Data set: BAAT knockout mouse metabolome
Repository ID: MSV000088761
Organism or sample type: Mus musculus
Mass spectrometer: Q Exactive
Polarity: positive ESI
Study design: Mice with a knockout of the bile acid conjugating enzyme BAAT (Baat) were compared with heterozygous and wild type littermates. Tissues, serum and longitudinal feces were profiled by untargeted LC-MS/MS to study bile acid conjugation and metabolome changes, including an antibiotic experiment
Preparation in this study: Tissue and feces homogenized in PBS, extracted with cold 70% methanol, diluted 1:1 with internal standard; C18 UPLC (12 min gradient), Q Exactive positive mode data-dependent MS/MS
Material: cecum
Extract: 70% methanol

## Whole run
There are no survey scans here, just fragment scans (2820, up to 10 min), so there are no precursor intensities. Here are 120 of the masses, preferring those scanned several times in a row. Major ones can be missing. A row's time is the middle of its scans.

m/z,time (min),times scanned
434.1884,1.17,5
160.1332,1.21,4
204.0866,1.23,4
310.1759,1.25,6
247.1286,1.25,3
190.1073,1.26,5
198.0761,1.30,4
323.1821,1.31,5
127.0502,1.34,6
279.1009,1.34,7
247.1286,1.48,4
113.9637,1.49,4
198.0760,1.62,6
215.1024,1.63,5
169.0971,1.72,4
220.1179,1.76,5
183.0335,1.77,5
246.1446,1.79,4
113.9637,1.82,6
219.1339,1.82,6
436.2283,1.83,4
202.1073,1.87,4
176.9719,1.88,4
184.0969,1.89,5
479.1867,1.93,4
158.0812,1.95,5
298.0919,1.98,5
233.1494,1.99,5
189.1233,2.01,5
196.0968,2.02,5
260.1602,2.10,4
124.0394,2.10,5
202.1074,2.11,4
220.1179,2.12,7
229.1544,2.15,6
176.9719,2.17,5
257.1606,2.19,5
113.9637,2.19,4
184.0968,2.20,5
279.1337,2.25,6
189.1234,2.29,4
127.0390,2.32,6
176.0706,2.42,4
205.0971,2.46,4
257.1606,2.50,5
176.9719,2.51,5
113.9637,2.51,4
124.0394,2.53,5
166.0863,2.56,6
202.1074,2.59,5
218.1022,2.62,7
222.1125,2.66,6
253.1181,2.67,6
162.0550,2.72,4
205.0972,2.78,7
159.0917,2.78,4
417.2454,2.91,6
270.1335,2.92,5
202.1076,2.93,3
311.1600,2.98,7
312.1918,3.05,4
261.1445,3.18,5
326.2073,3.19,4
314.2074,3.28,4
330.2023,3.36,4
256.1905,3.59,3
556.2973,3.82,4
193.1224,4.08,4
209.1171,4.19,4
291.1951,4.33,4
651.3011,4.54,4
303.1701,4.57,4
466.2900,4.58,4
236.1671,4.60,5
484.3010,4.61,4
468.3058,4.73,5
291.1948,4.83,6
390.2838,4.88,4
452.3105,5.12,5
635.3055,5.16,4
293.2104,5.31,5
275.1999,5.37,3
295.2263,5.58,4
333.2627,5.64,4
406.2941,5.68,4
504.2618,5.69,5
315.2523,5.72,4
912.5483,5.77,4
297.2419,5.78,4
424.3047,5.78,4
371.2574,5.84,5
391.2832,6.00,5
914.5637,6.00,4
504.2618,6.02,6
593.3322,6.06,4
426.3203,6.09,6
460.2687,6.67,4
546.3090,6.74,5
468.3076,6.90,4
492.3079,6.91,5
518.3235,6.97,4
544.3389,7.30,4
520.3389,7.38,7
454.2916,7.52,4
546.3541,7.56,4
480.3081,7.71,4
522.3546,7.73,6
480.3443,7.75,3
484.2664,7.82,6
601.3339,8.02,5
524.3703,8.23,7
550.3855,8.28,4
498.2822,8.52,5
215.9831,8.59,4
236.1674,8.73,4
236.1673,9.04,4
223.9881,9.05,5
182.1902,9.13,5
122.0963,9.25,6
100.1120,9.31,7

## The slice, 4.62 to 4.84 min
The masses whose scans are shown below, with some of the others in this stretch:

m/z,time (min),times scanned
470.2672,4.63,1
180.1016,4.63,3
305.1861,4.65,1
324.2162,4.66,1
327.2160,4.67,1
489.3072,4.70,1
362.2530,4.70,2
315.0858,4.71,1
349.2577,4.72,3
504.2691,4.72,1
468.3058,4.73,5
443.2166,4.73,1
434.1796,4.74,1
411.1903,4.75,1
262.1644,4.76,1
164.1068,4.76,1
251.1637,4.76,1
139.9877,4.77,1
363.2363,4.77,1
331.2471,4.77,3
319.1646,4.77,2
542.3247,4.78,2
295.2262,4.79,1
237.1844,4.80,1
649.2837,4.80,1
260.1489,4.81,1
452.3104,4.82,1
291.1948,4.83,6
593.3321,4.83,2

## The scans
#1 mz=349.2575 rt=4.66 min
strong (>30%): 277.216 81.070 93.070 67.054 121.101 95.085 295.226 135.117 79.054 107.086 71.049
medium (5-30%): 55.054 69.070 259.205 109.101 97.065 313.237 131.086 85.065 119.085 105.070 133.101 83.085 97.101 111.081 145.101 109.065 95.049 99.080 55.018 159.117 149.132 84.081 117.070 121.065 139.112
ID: Level 3: related to FA 18:1;O2, with +H2O2 (+34.0055 Da). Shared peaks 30, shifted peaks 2. So [M+H]+ of C18H36O6. The link is tentative.

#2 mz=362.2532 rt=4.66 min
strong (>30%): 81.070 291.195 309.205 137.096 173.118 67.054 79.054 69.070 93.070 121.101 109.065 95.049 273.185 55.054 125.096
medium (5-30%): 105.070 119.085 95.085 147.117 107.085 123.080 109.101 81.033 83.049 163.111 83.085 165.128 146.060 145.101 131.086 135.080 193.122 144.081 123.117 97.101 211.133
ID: Fragment formulas: 309.205 C18H29O4+, 291.195 C18H27O3+, 173.118 C9H17O3+, 137.096 C9H13O+, 81.070 C6H9+, 67.054 C5H7+. Ion formula C18H36NO6+; adduct and structure open. Confidence 1.00.

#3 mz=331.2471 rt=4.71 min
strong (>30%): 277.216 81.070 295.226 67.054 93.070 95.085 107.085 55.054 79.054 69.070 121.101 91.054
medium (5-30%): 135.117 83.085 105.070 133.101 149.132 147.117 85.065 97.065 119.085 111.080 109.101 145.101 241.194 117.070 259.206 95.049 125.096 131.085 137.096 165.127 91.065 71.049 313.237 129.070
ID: Elutes with scan 1, and together they fit one molecule, C18H36O6, as [M+H]+ there and [M+H-H2O]+ here. The ion is then C18H35O5+.

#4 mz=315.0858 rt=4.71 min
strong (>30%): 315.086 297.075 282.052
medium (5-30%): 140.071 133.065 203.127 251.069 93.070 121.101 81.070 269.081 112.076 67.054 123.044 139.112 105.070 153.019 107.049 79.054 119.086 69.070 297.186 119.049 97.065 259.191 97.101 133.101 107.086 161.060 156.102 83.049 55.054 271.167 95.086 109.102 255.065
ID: Ion formula C17H15O6+; adduct and structure open. Confidence 0.99.

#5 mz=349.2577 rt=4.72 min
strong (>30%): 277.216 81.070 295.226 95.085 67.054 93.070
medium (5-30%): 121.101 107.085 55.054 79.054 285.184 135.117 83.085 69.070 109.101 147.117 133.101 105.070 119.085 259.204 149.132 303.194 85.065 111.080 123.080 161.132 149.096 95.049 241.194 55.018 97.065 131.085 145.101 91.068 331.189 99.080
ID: Peaks explained: 295.226 C18H31O3+, 277.216 C18H29O2+, 95.085 C7H11+, 81.070 C6H9+. C18H37O6+; most likely C18H36O6 as [M+H]+. No structure assigned. Confidence 0.98.
Candidates for C18H36O6 [M+H]+, with the chance of each:
  9,10,12,13-Tetrahydroxyoctadecanoic acid, CCCCCC(O)C(O)CC(O)C(O)CCCCCCCC(=O)O: 19%
  O=C(O)CCCCCCCC(O)CCC(O)C(O)CCCCCO (in silico): 5%
  none of these: 76%

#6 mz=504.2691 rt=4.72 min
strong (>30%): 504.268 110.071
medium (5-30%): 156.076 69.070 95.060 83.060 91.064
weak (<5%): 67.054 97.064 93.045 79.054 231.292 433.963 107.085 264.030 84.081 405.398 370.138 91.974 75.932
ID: Ion formula probably C26H38N3O7+. This ion alone may not settle the call. Confidence 0.56.

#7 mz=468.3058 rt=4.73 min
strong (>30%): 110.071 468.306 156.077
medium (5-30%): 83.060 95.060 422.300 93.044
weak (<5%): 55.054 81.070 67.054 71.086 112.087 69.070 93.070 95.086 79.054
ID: Fragment formulas: 156.077 C6H10N3O2+, 110.071 C5H8N3+, 83.060 C4H7N2+. C24H42N3O6+; most likely C24H41N3O6 as [M+H]+. No structure assigned. Confidence 0.93.

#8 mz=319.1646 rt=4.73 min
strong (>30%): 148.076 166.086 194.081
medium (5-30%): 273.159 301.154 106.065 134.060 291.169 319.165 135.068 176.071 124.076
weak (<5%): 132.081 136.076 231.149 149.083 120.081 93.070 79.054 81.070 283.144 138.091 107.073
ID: Assigned ions: 194.081 C10H12NO3+, 166.086 C9H12NO2+, 148.076 C9H10NO+. C17H23N2O4+; most likely C17H22N2O4 as [M+H]+. No structure assigned. Confidence 0.86.

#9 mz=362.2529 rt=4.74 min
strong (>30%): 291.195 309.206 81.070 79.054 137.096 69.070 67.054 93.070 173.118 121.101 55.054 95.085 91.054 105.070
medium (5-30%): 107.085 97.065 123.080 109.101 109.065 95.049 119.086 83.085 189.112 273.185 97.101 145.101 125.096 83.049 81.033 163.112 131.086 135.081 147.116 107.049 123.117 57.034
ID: Peaks explained: 309.206 C18H29O4+, 291.195 C18H27O3+. C18H36NO6+; most likely C18H32O6 as [M+NH4]+. No structure assigned. Confidence 0.98.
Candidates for C18H32O6 [M+NH4]+, with the chance of each:
  delta14-10-PhytoF, CCC(O)C=CC1OC(C(O)CCCCCCCC(=O)O)CC1O: 12%
  delta14-9-PhytoF, CCC(O)C=CC(O)C1CC(O)C(CCCCCCCC(=O)O)O1: 6%
  FA 18:2+4O, CCC(O)C1CC(O)C(C=CC(O)CCCCCCCC(=O)O)O1: 6%
  delta10-13-PhytoF, CCC1OC(C(O)C=CC(O)CCCCCCCC(=O)O)CC1O: 5%
  none of these: 71%

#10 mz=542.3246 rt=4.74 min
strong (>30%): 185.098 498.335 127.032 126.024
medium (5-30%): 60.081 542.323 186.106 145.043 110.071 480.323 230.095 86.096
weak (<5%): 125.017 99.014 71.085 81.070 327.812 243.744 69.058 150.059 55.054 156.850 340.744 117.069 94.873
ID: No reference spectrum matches. No confident formula. Mass differences fit CO2 to 498.335. Small ions: 110.071 C5H8N3+, 86.096 C5H12N+, 60.081 C3H10N+.

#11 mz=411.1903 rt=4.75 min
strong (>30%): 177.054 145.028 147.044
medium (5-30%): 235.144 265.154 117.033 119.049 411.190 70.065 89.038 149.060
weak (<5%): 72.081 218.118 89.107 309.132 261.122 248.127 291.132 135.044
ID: [M+H]+ of C23H26N2O5, probably COc1cc(C=CC(=O)NCCCCNC(=O)C=Cc2ccc(O)cc2)ccc1O. Confidence 0.73.
Candidates for C23H26N2O5 [M+H]+, with the chance of each:
  COc1cc(C=CC(=O)NCCCCNC(=O)C=Cc2ccc(O)cc2)ccc1O: 73%
  Coumaroyl feruloylputrescine, COc1cc(C=CC(=O)N(CCCCN)C(=O)C=Cc2ccc(O)cc2)ccc1O: 4%
  none of these: 23%

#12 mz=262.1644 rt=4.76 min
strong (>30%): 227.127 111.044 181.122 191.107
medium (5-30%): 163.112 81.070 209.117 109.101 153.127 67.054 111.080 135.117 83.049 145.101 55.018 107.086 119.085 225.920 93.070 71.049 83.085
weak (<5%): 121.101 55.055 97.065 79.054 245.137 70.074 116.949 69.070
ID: C12H24NO5+; most likely C12H20O5 as [M+NH4]+. No structure assigned. Confidence 0.96.

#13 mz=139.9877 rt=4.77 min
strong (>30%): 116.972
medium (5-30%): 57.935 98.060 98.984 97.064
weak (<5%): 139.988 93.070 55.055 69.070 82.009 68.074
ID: Reads as inorganic or metal-containing ion. Confidence 0.80.

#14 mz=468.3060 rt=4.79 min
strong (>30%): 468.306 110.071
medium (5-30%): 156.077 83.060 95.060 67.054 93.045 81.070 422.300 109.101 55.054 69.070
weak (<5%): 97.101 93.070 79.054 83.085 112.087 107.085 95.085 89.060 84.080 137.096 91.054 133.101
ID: C24H42N3O6+; most likely C24H41N3O6 as [M+H]+. No structure assigned. Confidence 0.93.

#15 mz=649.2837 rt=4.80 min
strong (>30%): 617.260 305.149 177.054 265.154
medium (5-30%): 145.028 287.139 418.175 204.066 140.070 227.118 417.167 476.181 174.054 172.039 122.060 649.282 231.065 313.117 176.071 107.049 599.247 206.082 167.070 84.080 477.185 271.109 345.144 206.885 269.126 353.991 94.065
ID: Ion formula probably C34H41N4O9+. Confidence 0.71.

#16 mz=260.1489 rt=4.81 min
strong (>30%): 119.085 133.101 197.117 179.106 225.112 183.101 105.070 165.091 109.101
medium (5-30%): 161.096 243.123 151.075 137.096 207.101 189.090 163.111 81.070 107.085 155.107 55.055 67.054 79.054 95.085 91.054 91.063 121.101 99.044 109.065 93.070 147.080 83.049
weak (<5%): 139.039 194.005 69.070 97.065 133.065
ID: Ion formula C12H22NO5+; adduct and structure open. Confidence 1.00.

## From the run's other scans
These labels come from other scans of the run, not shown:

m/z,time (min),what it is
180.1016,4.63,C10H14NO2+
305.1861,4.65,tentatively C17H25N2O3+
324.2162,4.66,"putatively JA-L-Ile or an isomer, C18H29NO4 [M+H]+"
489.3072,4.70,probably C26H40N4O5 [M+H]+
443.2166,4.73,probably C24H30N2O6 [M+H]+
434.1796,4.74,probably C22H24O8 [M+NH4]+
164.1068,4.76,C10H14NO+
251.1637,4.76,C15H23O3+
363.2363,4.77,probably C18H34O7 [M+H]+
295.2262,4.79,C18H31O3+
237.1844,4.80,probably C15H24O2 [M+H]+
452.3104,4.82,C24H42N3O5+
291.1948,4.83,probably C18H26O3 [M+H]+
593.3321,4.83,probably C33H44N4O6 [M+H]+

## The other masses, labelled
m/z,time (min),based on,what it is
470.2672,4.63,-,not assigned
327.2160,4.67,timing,probably [M+H-H2O]+ of the molecule that gives 362.2530 (C18H32O6)
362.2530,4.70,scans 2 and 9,probably C18H32O6 [M+NH4]+
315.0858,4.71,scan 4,C17H15O6+
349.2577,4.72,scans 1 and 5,probably C18H36O6 [M+H]+
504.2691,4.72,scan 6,tentatively C26H38N3O7+
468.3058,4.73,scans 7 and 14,probably C24H41N3O6 [M+H]+
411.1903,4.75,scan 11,"likely COc1cc(C=CC(=O)NCCCCNC(=O)C=Cc2ccc(O)cc2)ccc1O, C23H26N2O5 [M+H]+"
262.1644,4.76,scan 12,probably C12H20O5 [M+NH4]+
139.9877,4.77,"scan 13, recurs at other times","probably an inorganic or metal-containing ion (perhaps background, or a peak's tail)"
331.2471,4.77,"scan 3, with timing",probably [M+H-H2O]+ of the molecule that gives 349.2577 (C18H36O6)
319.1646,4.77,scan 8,probably C17H22N2O4 [M+H]+
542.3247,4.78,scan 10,not assigned
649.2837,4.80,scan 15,tentatively C34H41N4O9+
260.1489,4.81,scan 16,C12H22NO5+

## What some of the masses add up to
- At 4.70 min, 2 masses probably come from one molecule, C18H32O6: 362.2530 [M+NH4]+ and 327.2160 [M+H-H2O]+.
- At 4.72 min, 2 masses probably come from one molecule, C18H36O6: 349.2577 [M+H]+ and 331.2471 [M+H-H2O]+.